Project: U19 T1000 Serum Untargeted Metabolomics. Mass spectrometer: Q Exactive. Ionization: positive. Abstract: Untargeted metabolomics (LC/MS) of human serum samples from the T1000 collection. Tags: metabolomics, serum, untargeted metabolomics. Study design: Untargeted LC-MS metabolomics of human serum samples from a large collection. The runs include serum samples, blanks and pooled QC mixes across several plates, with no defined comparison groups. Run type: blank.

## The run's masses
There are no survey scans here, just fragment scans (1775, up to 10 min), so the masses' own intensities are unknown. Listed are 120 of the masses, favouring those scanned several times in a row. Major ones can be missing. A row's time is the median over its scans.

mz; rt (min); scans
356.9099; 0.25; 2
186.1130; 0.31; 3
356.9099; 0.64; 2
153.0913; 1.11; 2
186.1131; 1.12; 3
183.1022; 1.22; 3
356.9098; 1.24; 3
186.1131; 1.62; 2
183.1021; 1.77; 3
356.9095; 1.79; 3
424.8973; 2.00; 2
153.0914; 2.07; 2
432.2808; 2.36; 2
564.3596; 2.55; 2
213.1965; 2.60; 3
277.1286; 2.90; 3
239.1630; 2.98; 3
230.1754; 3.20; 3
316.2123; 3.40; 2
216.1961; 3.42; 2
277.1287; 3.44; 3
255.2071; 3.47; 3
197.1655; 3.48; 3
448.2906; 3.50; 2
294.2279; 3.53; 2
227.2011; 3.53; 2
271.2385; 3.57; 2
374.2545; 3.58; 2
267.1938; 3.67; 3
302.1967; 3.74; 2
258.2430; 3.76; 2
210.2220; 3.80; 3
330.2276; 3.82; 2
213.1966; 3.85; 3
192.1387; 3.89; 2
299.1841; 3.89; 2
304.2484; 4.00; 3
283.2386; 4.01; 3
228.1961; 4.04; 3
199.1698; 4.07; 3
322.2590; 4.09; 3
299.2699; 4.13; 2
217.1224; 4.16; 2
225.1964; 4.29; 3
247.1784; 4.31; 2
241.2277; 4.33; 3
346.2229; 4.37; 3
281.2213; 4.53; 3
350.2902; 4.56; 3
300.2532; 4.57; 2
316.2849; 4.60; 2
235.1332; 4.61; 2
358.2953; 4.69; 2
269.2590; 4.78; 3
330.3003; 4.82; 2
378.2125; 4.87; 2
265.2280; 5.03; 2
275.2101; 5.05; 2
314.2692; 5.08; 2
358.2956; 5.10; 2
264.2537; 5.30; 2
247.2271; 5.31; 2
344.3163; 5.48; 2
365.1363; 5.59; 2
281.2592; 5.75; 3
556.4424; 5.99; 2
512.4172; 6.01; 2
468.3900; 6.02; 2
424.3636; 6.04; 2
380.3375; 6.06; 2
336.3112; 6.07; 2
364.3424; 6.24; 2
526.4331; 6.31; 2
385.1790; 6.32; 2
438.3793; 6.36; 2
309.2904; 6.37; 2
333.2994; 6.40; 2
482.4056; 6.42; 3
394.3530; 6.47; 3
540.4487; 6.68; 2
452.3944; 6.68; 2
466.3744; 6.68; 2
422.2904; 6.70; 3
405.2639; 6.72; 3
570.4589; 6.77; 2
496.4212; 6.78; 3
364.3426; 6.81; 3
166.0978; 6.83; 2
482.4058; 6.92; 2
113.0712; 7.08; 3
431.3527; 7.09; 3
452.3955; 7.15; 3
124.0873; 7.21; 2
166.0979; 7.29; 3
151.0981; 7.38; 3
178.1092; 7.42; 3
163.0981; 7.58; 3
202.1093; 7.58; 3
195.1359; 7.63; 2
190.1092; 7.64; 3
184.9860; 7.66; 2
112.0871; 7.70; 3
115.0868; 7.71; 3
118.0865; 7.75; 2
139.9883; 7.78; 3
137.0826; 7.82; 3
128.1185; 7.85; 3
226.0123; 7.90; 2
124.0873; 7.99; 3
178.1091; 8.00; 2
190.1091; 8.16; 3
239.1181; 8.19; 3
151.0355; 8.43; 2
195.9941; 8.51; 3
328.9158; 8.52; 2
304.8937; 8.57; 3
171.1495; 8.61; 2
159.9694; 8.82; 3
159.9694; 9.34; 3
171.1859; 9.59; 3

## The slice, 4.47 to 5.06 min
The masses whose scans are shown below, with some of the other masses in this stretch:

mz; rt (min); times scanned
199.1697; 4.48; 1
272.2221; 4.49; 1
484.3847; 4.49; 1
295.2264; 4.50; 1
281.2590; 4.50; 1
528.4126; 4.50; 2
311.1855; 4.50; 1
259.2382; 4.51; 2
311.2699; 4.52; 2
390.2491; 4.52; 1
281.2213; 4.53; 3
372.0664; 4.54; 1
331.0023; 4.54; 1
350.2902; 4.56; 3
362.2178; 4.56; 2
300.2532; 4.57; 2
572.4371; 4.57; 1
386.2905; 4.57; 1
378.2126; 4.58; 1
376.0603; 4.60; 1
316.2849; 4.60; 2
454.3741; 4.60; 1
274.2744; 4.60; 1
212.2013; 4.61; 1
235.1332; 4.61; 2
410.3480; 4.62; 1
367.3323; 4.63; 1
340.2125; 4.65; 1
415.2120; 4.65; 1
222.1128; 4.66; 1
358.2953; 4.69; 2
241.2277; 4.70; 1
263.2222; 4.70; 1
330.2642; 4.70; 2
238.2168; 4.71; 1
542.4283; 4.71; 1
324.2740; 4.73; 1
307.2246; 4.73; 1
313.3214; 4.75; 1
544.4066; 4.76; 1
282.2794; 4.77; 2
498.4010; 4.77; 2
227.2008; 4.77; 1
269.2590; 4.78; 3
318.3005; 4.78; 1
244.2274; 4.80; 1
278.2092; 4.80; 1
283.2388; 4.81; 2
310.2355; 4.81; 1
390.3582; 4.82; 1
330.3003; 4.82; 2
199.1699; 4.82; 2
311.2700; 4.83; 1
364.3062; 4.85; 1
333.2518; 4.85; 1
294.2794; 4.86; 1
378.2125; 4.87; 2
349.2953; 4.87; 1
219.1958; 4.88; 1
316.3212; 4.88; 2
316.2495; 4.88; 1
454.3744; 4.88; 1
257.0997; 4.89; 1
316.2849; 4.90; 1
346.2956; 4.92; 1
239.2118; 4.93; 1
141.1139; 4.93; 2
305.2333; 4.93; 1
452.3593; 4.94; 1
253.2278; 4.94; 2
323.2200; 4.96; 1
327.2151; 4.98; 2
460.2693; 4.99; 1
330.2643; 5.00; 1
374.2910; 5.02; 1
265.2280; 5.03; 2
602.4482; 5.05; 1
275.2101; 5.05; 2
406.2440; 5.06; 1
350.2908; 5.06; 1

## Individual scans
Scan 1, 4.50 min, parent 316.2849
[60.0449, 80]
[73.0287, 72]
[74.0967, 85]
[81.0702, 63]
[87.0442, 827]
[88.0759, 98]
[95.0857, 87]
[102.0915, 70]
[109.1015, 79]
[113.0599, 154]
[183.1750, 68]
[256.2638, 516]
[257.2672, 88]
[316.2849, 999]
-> Ion formula probably C18H38NO3+. This scan alone may not settle the call. (p = 0.84).
Chance of each structure for C18H37NO3 [M+H]+:
- 2-[dodecyl(2-hydroxyethyl)amino]ethyl acetate, CCCCCCCCCCCCN(CCO)CCOC(C)=O, p=0.41
- something else, p=0.59
Annotated peaks:
- 60.0449: C2H6NO+
- 73.0287: C3H5O2+
- 74.0967: C4H12N+
- 81.0702: C6H9+
- 87.0442: C4H7O2+
- 88.0759: C4H10NO+
- 95.0857: C7H11+
- 102.0915: C5H12NO+
- 109.1015: C8H13+
- 113.0599: C6H9O2+
- 183.1750: C12H23O+
- 256.2638: C16H34NO+ loss of C2H4O2
- 316.2849: precursor

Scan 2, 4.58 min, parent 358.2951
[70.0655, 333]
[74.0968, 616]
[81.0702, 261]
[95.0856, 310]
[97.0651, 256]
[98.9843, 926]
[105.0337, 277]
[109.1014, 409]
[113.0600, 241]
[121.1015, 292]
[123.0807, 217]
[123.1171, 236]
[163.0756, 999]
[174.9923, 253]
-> Ion formula probably C20H40NO4+. This scan alone may not settle the call. (p = 0.90).
Annotated peaks:
- 81.0702: C6H9+
- 95.0856: C7H11+
- 97.0651: C6H9O+
- 105.0337: C7H5O+
- 109.1014: C8H13+
- 113.0600: C6H9O2+
- 121.1015: C9H13+
- 123.1171: C9H15+
- 163.0756: C10H11O2+

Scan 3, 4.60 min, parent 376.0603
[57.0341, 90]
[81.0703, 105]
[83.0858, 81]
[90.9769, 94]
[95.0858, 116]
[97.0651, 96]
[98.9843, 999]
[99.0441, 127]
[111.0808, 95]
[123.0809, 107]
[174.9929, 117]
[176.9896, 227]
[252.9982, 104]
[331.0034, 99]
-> Low-mass fragments fit 111.0808 C7H11O+, 99.0441 C5H7O2+, 97.0651 C6H9O+, 95.0858 C7H11+, 83.0858 C6H11+, 81.0703 C6H9+, 57.0341 C3H5O+. No confident formula. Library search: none.

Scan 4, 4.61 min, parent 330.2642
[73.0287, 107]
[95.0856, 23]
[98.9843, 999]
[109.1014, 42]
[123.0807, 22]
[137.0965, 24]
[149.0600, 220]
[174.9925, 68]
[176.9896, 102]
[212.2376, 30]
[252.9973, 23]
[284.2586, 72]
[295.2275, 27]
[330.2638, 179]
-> Likely formula C18H32O4 ([M+NH4]+, ion C18H36NO4+). Much of the strong signal is not assigned to this ion.

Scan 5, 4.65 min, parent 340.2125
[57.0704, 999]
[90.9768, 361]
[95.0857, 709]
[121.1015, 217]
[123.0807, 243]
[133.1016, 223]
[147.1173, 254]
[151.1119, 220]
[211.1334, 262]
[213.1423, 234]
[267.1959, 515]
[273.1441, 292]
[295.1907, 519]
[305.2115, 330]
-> Ion formula C18H30NO5+; adduct and structure open. (p = 0.98).
Annotated peaks:
- 57.0704: C4H9+
- 95.0857: C7H11+
- 121.1015: C9H13+
- 133.1016: C10H13+
- 147.1173: C11H15+
- 151.1119: C10H15O+
- 211.1334: C12H19O3+
- 267.1959: C16H27O3+ loss of C2H3NO2
- 295.1907: C17H27O4+ loss of CH3NO

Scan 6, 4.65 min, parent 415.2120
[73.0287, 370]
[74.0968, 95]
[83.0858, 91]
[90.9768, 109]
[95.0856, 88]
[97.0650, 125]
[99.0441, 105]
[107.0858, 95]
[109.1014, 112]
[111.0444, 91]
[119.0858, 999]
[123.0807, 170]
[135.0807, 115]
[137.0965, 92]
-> Ion formula probably C24H31O6+. (p = 0.88).
Annotated peaks:
- 73.0287: C3H5O2+
- 83.0858: C6H11+
- 95.0856: C7H11+
- 97.0650: C6H9O+
- 99.0441: C5H7O2+
- 107.0858: C8H11+
- 109.1014: C8H13+
- 111.0444: C6H7O2+
- 119.0858: C9H11+
- 135.0807: C9H11O+
- 137.0965: C9H13O+

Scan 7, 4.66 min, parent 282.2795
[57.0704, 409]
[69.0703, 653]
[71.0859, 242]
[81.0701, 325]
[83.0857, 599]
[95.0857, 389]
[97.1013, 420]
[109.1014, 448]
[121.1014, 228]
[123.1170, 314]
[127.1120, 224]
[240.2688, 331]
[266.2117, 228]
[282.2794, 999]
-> Ion formula C18H36NO+; adduct and structure open. (p = 1.00).
Annotated peaks:
- 57.0704: C4H9+
- 69.0703: C5H9+
- 71.0859: C5H11+
- 81.0701: C6H9+
- 83.0857: C6H11+
- 95.0857: C7H11+
- 97.1013: C7H13+
- 109.1014: C8H13+
- 121.1014: C9H13+
- 123.1170: C9H15+
- 127.1120: C8H15O+
- 240.2688: C16H34N+ loss of C2H2O
- 282.2794: precursor

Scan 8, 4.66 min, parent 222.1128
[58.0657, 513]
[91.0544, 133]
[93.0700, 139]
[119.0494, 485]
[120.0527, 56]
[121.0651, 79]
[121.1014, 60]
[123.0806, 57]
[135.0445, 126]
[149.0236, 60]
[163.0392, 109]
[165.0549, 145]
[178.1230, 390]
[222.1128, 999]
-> Ion formula C12H16NO3+; adduct and structure open. (p = 1.00).
Chance of each structure for C12H16NO3 [M]+:
- C[N+](C)(C)CC(=O)c1ccc(C(=O)O)cc1 (in silico), p=0.09
- C[N+](C)(C)C(C(=O)O)C(=O)c1ccccc1 (in silico), p=0.07
- something else, p=0.84
Annotated peaks:
- 58.0657: C3H8N+
- 91.0544: C7H7+
- 93.0700: C7H9+
- 119.0494: C8H7O+
- 121.0651: C8H9O+
- 121.1014: C9H13+
- 135.0445: C8H7O2+ loss of C4H9NO
- 149.0236: C8H5O3+ loss of C4H11N
- 163.0392: C9H7O3+ loss of C3H9N
- 165.0549: C9H9O3+ loss of C3H7N
- 178.1230: C11H16NO+ loss of CO2
- 222.1128: precursor

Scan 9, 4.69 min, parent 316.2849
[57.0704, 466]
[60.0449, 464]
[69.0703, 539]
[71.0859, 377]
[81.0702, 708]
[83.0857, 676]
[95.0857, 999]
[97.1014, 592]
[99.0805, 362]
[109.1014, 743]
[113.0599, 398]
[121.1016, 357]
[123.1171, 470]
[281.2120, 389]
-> Ion formula C18H38NO3+; adduct and structure open. (p = 1.00).
Annotated peaks:
- 57.0704: C4H9+
- 69.0703: C5H9+
- 71.0859: C5H11+
- 81.0702: C6H9+
- 83.0857: C6H11+
- 95.0857: C7H11+
- 97.1014: C7H13+
- 99.0805: C6H11O+
- 109.1014: C8H13+
- 113.0599: C6H9O2+
- 121.1016: C9H13+
- 123.1171: C9H15+

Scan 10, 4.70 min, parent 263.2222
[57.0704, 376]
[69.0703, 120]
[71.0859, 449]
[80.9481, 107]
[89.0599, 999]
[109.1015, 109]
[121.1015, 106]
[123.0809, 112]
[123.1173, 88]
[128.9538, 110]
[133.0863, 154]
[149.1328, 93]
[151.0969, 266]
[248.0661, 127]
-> Tentatively 2-[2-(2-octoxyethoxy)ethoxy]ethanol, CCCCCCCCOCCOCCOCCO (C14H30O4, [M+H]+). (p = 0.66).
Chance of each structure for C14H30O4 [M+H]+:
- 2-[2-(2-octoxyethoxy)ethoxy]ethanol, CCCCCCCCOCCOCCOCCO, p=0.66
- 2-[2-[2-(2-ethylhexoxy)ethoxy]ethoxy]ethanol, CCCCC(CC)COCCOCCOCCO, p=0.04
- something else, p=0.30
Annotated peaks:
- 57.0704: C4H9+
- 69.0703: C5H9+
- 71.0859: C5H11+
- 109.1015: C8H13+
- 121.1015: C9H13+
- 123.1173: C9H15+
- 149.1328: C11H17+
- 151.0969: C6H15O4+

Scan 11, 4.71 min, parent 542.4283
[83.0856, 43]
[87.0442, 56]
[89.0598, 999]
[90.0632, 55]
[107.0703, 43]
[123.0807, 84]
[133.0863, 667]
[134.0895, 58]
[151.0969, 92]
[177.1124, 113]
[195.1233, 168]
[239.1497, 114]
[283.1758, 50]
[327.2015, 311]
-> Likely formula C27H56O9 ([M+NH4]+, ion C27H60NO9+). (p = 0.81).
Chance of each structure for C27H56O9 [M+NH4]+:
- CCCCCCCCCCCOCCOCCOCCOCCOCCOCCOCCOCCO, p=0.13
- something else, p=0.87
Annotated peaks:
- 83.0856: C6H11+
- 87.0442: C4H7O2+
- 89.0598: C4H9O2+
- 107.0703: C4H11O3+
- 133.0863: C6H13O3+
- 151.0969: C6H15O4+
- 177.1124: C8H17O4+
- 195.1233: C8H19O5+
- 239.1497: C10H23O6+
- 283.1758: C12H27O7+
- 327.2015: C14H31O8+

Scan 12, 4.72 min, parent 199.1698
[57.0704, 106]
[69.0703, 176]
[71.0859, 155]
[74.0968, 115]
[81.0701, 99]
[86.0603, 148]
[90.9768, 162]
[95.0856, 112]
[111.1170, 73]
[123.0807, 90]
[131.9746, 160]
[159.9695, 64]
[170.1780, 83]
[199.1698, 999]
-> Likely formula C12H22O2 ([M+H]+, ion C12H23O2+). (p = 0.77).
Annotated peaks:
- 57.0704: C4H9+
- 69.0703: C5H9+
- 71.0859: C5H11+
- 81.0701: C6H9+
- 95.0856: C7H11+
- 111.1170: C8H15+ loss of C4H8O2
- 199.1698: precursor

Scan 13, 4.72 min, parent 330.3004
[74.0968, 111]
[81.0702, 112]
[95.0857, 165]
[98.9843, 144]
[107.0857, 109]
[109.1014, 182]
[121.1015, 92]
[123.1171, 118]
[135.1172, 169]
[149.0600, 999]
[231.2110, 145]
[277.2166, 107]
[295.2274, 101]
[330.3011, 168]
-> Likely formula C19H36O3 ([M+NH4]+, ion C19H40NO3+).

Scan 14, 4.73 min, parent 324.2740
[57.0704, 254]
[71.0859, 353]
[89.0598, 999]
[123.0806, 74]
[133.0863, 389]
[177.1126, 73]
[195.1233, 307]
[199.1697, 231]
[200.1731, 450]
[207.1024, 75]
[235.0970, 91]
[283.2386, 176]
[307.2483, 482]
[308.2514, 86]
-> Tentatively CCCCCCCCOCCOCCOCCOCCO (C16H34O5, [M+NH4]+). (p = 0.61).
Chance of each structure for C16H34O5 [M+NH4]+:
- CCCCCCCCOCCOCCOCCOCCO, p=0.61
- something else, p=0.39
Annotated peaks:
- 57.0704: C4H9+
- 71.0859: C5H11+
- 89.0598: C4H9O2+
- 133.0863: C6H13O3+
- 177.1126: C8H17O4+
- 195.1233: C8H19O5+
- 307.2483: C16H35O5+ loss of NH3

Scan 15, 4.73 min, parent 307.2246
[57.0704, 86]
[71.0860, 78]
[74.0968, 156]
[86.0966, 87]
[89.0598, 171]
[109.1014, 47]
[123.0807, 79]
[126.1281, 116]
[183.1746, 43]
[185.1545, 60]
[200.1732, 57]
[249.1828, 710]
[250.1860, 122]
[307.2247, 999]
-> Low-mass fragments fit 126.1281 C8H16N+, 109.1014 C8H13+, 89.0598 C4H9O2+, 86.0966 C5H12N+, 74.0968 C4H12N+, 71.0860 C5H11+, 57.0704 C4H9+. Possible markers: 89.0598 (polyethylene glycol unit). No confident formula. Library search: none.

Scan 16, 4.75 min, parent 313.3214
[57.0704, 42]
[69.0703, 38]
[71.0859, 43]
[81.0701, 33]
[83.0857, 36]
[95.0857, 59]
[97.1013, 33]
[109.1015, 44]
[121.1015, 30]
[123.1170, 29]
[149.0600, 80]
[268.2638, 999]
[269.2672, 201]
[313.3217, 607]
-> Likely N-[3-(dimethylamino)propyl]tetradecanamide, CCCCCCCCCCCCCC(=O)NCCCN(C)C or a close isomer (C19H40N2O, [M+H]+). (p = 0.78). Likely class: Fatty Acyls.
Annotated peaks:
- 57.0704: C4H9+
- 71.0859: C5H11+
- 95.0857: C7H11+
- 109.1015: C8H13+
- 268.2638: C17H34NO+ loss of C2H7N
- 313.3217: precursor

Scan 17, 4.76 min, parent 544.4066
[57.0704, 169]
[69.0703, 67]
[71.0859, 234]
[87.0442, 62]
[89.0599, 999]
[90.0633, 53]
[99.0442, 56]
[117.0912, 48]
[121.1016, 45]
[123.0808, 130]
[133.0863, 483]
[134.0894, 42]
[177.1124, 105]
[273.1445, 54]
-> Tentatively CCCCCCCCOCCOCCOCCOCCOCCOCCOCCOCCOCCO (C26H54O10, [M+NH4]+). (p = 0.55). Likely class: Organooxygen compounds.
Chance of each structure for C26H54O10 [M+NH4]+:
- CCCCCCCCOCCOCCOCCOCCOCCOCCOCCOCCOCCO, p=0.55
- CCCCC(CC)COCCOCCOCCOCCOCCOCCOCCOCCOCCO, p=0.07
- something else, p=0.38
Annotated peaks:
- 57.0704: C4H9+
- 69.0703: C5H9+
- 71.0859: C5H11+
- 87.0442: C4H7O2+
- 89.0599: C4H9O2+
- 99.0442: C5H7O2+
- 117.0912: C6H13O2+
- 121.1016: C9H13+
- 133.0863: C6H13O3+
- 177.1124: C8H17O4+

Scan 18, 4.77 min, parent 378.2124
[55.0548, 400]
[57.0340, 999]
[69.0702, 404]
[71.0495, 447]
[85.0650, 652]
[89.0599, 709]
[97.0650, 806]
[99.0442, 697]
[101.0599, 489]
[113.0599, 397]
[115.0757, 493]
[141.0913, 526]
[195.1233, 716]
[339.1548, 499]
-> Likely formula C17H28O8 ([M+NH4]+, ion C17H32NO8+). (p = 0.78).
Chance of each structure for C17H28O8 [M+NH4]+:
- C(OCC(COCC1CO1)(COCC1CO1)COCC1CO1)C1CO1, p=0.37
- something else, p=0.63
Annotated peaks:
- 55.0548: C4H7+
- 57.0340: C3H5O+
- 69.0702: C5H9+
- 71.0495: C4H7O+
- 85.0650: C5H9O+
- 89.0599: C4H9O2+
- 97.0650: C6H9O+
- 99.0442: C5H7O2+
- 101.0599: C5H9O2+
- 113.0599: C6H9O2+
- 115.0757: C6H11O2+
- 141.0913: C8H13O2+
- 195.1233: C8H19O5+

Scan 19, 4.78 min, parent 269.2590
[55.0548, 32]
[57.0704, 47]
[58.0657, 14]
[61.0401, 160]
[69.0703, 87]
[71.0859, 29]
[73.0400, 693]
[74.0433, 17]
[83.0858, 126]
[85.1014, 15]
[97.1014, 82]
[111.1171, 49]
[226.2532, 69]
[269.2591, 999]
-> Likely formula C16H32N2O ([M+H]+, ion C16H33N2O+). (p = 0.82).
Annotated peaks:
- 55.0548: C4H7+
- 57.0704: C4H9+
- 69.0703: C5H9+
- 71.0859: C5H11+
- 73.0400: C2H5N2O+
- 83.0858: C6H11+
- 97.1014: C7H13+
- 111.1171: C8H15+
- 226.2532: C15H32N+ loss of HNCO
- 269.2591: precursor

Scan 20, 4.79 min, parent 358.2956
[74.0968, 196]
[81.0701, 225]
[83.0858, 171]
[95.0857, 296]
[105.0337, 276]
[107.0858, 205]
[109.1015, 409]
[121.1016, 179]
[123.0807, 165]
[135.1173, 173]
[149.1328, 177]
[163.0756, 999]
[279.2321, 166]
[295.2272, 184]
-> Ion formula C20H40NO4+; adduct and structure open. (p = 0.96).
Annotated peaks:
- 81.0701: C6H9+
- 83.0858: C6H11+
- 95.0857: C7H11+
- 105.0337: C7H5O+
- 107.0858: C8H11+
- 109.1015: C8H13+
- 121.1016: C9H13+
- 135.1173: C10H15+
- 149.1328: C11H17+
- 163.0756: C10H11O2+
- 279.2321: C18H31O2+
- 295.2272: C18H31O3+

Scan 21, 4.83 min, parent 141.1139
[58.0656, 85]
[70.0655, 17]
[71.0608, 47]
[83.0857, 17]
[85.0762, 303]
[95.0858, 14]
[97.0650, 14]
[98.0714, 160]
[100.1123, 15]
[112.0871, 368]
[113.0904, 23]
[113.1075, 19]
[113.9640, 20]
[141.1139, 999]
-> Likely formula C6H12N4 ([M+H]+, ion C6H13N4+). (p = 0.98).
Annotated peaks:
- 58.0656: C3H8N+ loss of C3H5N3
- 70.0655: C4H8N+ loss of C2H5N3
- 71.0608: C3H7N2+ loss of C3H6N2
- 85.0762: C4H9N2+ loss of C2H4N2
- 98.0714: C4H8N3+ loss of C2H5N
- 112.0871: C5H10N3+ loss of CH3N
- 141.1139: precursor

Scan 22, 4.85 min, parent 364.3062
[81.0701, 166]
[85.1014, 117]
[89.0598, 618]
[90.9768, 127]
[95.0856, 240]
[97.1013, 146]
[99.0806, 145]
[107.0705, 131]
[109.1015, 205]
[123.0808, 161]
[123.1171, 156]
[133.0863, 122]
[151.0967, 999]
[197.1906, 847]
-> Likely formula C19H38O5 ([M+NH4]+, ion C19H42NO5+). (p = 0.83).
Annotated peaks:
- 81.0701: C6H9+
- 85.1014: C6H13+
- 95.0856: C7H11+
- 97.1013: C7H13+
- 99.0806: C6H11O+
- 107.0705: C4H11O3+
- 109.1015: C8H13+
- 123.1171: C9H15+
- 151.0967: C6H15O4+
- 197.1906: C13H25O+

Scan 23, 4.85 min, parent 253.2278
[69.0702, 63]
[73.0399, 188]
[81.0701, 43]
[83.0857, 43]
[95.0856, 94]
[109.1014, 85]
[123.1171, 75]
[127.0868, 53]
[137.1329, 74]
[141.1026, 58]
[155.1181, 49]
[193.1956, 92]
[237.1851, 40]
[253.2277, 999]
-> Ion formula C15H29N2O+; adduct and structure open. This ion alone may not settle the call. (p = 0.95).
Annotated peaks:
- 69.0702: C5H9+
- 73.0399: C2H5N2O+
- 81.0701: C6H9+
- 83.0857: C6H11+
- 95.0856: C7H11+
- 109.1014: C8H13+
- 123.1171: C9H15+
- 127.0868: C6H11N2O+
- 137.1329: C10H17+
- 141.1026: C7H13N2O+
- 155.1181: C8H15N2O+ loss of C7H14
- 193.1956: C14H25+ loss of CH4N2O
- 253.2277: precursor

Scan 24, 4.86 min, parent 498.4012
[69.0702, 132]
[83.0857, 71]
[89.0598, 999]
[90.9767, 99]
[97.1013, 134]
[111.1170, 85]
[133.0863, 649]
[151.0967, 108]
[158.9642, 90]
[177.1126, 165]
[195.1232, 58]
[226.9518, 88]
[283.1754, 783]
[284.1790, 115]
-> Ion formula probably C25H56NO8+. (p = 0.67).
Chance of each structure for C25H52O8 [M+NH4]+:
- OCCCCCCCCCCCCCOCCOCCOCCOCCOCCOCCO (in silico), p=0.09
- CCCCCCCCCCCC(O)COCCOCCOCCOCCOCCOCCO (in silico), p=0.03
- something else, p=0.88
Annotated peaks:
- 69.0702: C5H9+
- 83.0857: C6H11+
- 89.0598: C4H9O2+
- 97.1013: C7H13+
- 111.1170: C8H15+
- 133.0863: C6H13O3+
- 151.0967: C6H15O4+
- 177.1126: C8H17O4+
- 195.1232: C8H19O5+
- 283.1754: C12H27O7+

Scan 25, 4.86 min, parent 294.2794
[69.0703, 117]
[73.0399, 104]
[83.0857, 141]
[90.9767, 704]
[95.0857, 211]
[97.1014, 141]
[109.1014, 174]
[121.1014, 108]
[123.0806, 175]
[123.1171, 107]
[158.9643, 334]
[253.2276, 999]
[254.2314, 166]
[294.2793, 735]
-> Ion formula probably C19H36NO+. Much of the strong signal is not assigned to this ion.

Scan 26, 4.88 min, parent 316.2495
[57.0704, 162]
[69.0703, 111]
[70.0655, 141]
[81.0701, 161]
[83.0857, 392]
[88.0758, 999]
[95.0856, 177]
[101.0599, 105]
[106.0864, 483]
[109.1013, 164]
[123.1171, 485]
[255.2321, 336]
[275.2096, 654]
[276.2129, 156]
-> Ion formula probably C17H34NO4+. (p = 0.51).
Annotated peaks:
- 57.0704: C4H9+
- 69.0703: C5H9+
- 70.0655: C4H8N+
- 81.0701: C6H9+
- 83.0857: C6H11+
- 88.0758: C4H10NO+
- 95.0856: C7H11+
- 101.0599: C5H9O2+
- 106.0864: C4H12NO2+
- 109.1013: C8H13+
- 123.1171: C9H15+
- 255.2321: C16H31O2+ loss of CH3NO2

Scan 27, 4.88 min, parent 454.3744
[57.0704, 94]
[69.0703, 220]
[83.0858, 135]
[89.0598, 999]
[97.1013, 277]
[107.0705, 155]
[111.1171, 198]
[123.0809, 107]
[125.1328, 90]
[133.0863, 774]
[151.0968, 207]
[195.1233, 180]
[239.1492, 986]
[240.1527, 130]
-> [M+NH4]+ of C23H48O7; a weak lead is CCCCCCCCCCCOCCOCCOCCOCCOCCOCCO or something close to it. (p = 0.52).
Annotated peaks:
- 57.0704: C4H9+
- 69.0703: C5H9+
- 83.0858: C6H11+
- 89.0598: C4H9O2+
- 97.1013: C7H13+
- 107.0705: C4H11O3+
- 111.1171: C8H15+
- 125.1328: C9H17+
- 133.0863: C6H13O3+
- 151.0968: C6H15O4+
- 195.1233: C8H19O5+
- 239.1492: C10H23O6+

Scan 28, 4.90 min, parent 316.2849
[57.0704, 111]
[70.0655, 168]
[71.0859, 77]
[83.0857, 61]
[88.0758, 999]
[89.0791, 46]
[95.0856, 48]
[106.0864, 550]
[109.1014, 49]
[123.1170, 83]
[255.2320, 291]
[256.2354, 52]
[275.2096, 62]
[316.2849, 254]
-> [M+H]+ of C18H37NO3; a weak lead is N,N-bis(2-hydroxyethyl)tetradecanamide, CCCCCCCCCCCCCC(=O)N(CCO)CCO or something close to it. (p = 0.59).
Annotated peaks:
- 57.0704: C4H9+
- 70.0655: C4H8N+
- 71.0859: C5H11+
- 83.0857: C6H11+
- 88.0758: C4H10NO+
- 95.0856: C7H11+
- 106.0864: C4H12NO2+
- 109.1014: C8H13+
- 123.1170: C9H15+
- 255.2320: C16H31O2+ loss of C2H7NO
- 316.2849: precursor

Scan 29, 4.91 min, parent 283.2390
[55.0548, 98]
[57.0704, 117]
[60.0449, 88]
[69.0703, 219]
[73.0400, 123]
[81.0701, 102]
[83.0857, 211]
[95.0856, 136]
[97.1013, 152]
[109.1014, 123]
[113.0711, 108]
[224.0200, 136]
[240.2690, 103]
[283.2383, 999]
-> Tentative formulas, best first: C16H31N2O2+, score 0.85. If C16H31N2O2+: assigned ions: 113.0711 C5H9N2O+, 109.1014 C8H13+, 97.1013 C7H13+, 95.0856 C7H11+, 83.0857 C6H11+, 81.0701 C6H9+, 73.0400 C2H5N2O+, 69.0703 C5H9+, 60.0449 C2H6NO+, 57.0704 C4H9+, 55.0548 C4H7+. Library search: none.

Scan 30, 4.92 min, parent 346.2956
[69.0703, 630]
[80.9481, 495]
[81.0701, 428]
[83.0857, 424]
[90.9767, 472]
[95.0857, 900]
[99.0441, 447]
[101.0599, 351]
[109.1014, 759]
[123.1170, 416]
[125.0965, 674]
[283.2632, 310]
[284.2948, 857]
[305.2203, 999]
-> Ion formula C19H40NO4+; adduct and structure open. (p = 0.95).
Annotated peaks:
- 69.0703: C5H9+
- 81.0701: C6H9+
- 83.0857: C6H11+
- 95.0857: C7H11+
- 99.0441: C5H7O2+
- 101.0599: C5H9O2+
- 109.1014: C8H13+
- 123.1170: C9H15+
- 125.0965: C8H13O+
- 283.2632: C18H35O2+ loss of CH5NO2
- 284.2948: C18H38NO+ loss of CH2O3

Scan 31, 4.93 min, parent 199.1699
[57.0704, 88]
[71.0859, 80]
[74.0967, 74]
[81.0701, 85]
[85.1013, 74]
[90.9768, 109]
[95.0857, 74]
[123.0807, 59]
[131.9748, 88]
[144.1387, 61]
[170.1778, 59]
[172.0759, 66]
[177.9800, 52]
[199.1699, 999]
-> Ion formula C12H23O2+; adduct and structure open. Possibly formed in the source.

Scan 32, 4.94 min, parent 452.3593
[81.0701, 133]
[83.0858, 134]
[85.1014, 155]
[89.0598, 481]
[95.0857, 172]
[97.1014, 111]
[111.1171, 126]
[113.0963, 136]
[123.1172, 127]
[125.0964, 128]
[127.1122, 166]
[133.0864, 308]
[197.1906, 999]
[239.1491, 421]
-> Likely formula C23H46O7 ([M+NH4]+, ion C23H50NO7+). (p = 0.89).
Annotated peaks:
- 81.0701: C6H9+
- 83.0858: C6H11+
- 85.1014: C6H13+
- 89.0598: C4H9O2+
- 95.0857: C7H11+
- 97.1014: C7H13+
- 111.1171: C8H15+
- 113.0963: C7H13O+
- 123.1172: C9H15+
- 125.0964: C8H13O+
- 127.1122: C8H15O+
- 133.0864: C6H13O3+
- 197.1906: C13H25O+
- 239.1491: C10H23O6+

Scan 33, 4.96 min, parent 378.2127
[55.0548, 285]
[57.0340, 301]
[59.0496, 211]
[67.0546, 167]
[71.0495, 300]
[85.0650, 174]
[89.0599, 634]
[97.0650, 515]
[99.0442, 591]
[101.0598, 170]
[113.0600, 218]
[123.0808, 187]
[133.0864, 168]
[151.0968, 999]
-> Likely formula C17H28O8 ([M+NH4]+, ion C17H32NO8+). (p = 0.79).
Chance of each structure for C17H28O8 [M+NH4]+:
- C(OCC(COCC1CO1)(COCC1CO1)COCC1CO1)C1CO1, p=0.37
- something else, p=0.63
Annotated peaks:
- 55.0548: C4H7+
- 57.0340: C3H5O+
- 59.0496: C3H7O+
- 67.0546: C5H7+
- 71.0495: C4H7O+
- 85.0650: C5H9O+
- 89.0599: C4H9O2+
- 97.0650: C6H9O+
- 99.0442: C5H7O2+
- 101.0598: C5H9O2+
- 113.0600: C6H9O2+
- 133.0864: C6H13O3+
- 151.0968: C6H15O4+

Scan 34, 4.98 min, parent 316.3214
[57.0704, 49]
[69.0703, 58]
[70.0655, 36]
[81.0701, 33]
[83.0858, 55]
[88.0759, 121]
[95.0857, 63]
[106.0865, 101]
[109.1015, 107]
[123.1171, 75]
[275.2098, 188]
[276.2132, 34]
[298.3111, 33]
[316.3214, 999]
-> Ion formula probably C19H42NO2+. (p = 0.78).
Annotated peaks:
- 57.0704: C4H9+
- 69.0703: C5H9+
- 81.0701: C6H9+
- 83.0858: C6H11+
- 95.0857: C7H11+
- 109.1015: C8H13+
- 123.1171: C9H15+
- 298.3111: C19H40NO+ loss of H2O
- 316.3214: precursor

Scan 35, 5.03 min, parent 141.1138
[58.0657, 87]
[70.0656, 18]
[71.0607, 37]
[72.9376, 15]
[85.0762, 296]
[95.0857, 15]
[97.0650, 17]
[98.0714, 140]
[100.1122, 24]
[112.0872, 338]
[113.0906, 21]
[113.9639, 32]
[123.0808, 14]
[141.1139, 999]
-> Likely formula C6H12N4 ([M+H]+, ion C6H13N4+). (p = 0.98).
Annotated peaks:
- 58.0657: C3H8N+ loss of C3H5N3
- 70.0656: C4H8N+ loss of C2H5N3
- 71.0607: C3H7N2+ loss of C3H6N2
- 85.0762: C4H9N2+ loss of C2H4N2
- 98.0714: C4H8N3+ loss of C2H5N
- 112.0872: C5H10N3+ loss of CH3N
- 141.1139: precursor

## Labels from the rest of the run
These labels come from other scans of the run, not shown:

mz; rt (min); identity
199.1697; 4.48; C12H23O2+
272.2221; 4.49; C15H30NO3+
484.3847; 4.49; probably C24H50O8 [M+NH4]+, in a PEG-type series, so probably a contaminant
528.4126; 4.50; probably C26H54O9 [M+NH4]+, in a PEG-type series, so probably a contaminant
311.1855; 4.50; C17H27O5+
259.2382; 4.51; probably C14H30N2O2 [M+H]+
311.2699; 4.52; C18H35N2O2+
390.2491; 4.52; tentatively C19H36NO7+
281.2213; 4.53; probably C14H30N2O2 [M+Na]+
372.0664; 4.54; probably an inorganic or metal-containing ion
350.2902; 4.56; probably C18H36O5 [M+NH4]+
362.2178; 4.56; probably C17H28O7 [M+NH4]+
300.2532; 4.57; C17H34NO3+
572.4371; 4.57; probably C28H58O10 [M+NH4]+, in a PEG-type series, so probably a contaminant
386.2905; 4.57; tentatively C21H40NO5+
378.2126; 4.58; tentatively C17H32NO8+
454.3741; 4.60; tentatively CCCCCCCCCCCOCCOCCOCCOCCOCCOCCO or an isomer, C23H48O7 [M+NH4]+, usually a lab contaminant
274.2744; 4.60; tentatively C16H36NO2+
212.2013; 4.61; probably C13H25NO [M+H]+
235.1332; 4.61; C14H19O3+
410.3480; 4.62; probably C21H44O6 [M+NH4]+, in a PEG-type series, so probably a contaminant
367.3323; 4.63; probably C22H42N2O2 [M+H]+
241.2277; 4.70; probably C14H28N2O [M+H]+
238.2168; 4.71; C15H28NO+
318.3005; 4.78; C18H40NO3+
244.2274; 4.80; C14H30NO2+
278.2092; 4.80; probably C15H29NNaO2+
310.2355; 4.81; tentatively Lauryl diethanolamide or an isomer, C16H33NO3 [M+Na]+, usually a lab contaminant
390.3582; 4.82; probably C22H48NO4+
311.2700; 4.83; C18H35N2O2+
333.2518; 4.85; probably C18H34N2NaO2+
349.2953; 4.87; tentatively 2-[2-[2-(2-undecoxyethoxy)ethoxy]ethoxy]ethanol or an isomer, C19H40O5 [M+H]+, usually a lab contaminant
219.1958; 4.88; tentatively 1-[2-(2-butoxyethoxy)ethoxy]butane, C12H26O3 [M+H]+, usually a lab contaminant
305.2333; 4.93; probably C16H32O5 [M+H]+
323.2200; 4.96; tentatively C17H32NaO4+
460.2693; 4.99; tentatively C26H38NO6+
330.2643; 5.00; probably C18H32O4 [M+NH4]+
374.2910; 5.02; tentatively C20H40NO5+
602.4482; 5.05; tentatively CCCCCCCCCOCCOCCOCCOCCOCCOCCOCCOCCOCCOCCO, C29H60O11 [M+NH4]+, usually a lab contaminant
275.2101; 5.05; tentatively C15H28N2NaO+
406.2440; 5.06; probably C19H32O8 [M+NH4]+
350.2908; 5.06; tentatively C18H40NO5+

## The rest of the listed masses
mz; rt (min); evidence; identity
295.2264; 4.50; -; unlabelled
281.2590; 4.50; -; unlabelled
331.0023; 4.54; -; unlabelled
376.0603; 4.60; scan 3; unlabelled
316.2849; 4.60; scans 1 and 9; tentatively C18H38NO3+
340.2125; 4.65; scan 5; C18H30NO5+
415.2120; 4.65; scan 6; tentatively C24H31O6+
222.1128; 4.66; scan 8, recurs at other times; C12H16NO3+ (perhaps background, or a peak's tail)
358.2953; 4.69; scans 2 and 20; tentatively C20H40NO4+
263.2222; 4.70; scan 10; tentatively 2-[2-(2-octoxyethoxy)ethoxy]ethanol, C14H30O4 [M+H]+, usually a lab contaminant
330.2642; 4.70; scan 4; probably C18H32O4 [M+NH4]+ (the spectrum may be mixed)
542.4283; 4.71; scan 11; probably C27H56O9 [M+NH4]+, in a PEG-type series, so probably a contaminant
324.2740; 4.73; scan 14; tentatively CCCCCCCCOCCOCCOCCOCCO, C16H34O5 [M+NH4]+, usually a lab contaminant
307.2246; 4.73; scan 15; unlabelled
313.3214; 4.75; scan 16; likely N-[3-(dimethylamino)propyl]tetradecanamide or an isomer, C19H40N2O [M+H]+, usually a lab contaminant
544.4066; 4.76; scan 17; tentatively CCCCCCCCOCCOCCOCCOCCOCCOCCOCCOCCOCCO, C26H54O10 [M+NH4]+, usually a lab contaminant
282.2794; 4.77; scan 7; C18H36NO+
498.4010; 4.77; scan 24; tentatively C25H56NO8+, in a PEG-type series, so probably a contaminant
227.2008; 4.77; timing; probably [M+H-2H2O]+ of the molecule that gives 263.2222 (tentatively 2-[2-(2-octoxyethoxy)ethoxy]ethanol), usually a lab contaminant
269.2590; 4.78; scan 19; probably C16H32N2O [M+H]+
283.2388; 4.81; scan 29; unlabelled
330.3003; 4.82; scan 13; probably C19H36O3 [M+NH4]+
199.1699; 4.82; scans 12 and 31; probably C12H22O2 [M+H]+
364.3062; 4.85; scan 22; probably C19H38O5 [M+NH4]+
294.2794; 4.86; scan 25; tentatively C19H36NO+ (the spectrum may be mixed)
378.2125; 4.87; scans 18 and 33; probably C17H28O8 [M+NH4]+
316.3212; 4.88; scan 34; tentatively C19H42NO2+
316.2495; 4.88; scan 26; tentatively C17H34NO4+
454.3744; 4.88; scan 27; tentatively CCCCCCCCCCCOCCOCCOCCOCCOCCOCCO or an isomer, C23H48O7 [M+NH4]+, usually a lab contaminant
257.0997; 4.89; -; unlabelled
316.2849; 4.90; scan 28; tentatively N,N-bis(2-hydroxyethyl)tetradecanamide or an isomer, C18H37NO3 [M+H]+, usually a lab contaminant
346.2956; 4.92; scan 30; C19H40NO4+
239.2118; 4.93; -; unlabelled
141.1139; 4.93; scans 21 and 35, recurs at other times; probably C6H12N4 [M+H]+ (perhaps background, or a peak's tail)
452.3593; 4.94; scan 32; probably C23H46O7 [M+NH4]+
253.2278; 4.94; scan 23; probably C15H29N2O+
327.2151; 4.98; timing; probably [M+Na]+ of the molecule that gives 305.2333 (C16H32O5)
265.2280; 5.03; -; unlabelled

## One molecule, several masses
- At 4.70 min, 2 masses probably come from one molecule, tentatively 2-[2-(2-octoxyethoxy)ethoxy]ethanol (C14H30O4), usually a lab contaminant: 263.2222 [M+H]+ and 227.2008 [M+H-2H2O]+.
- At 4.93 min, 2 masses probably come from one molecule, C16H32O5: 305.2333 [M+H]+ and 327.2151 [M+Na]+.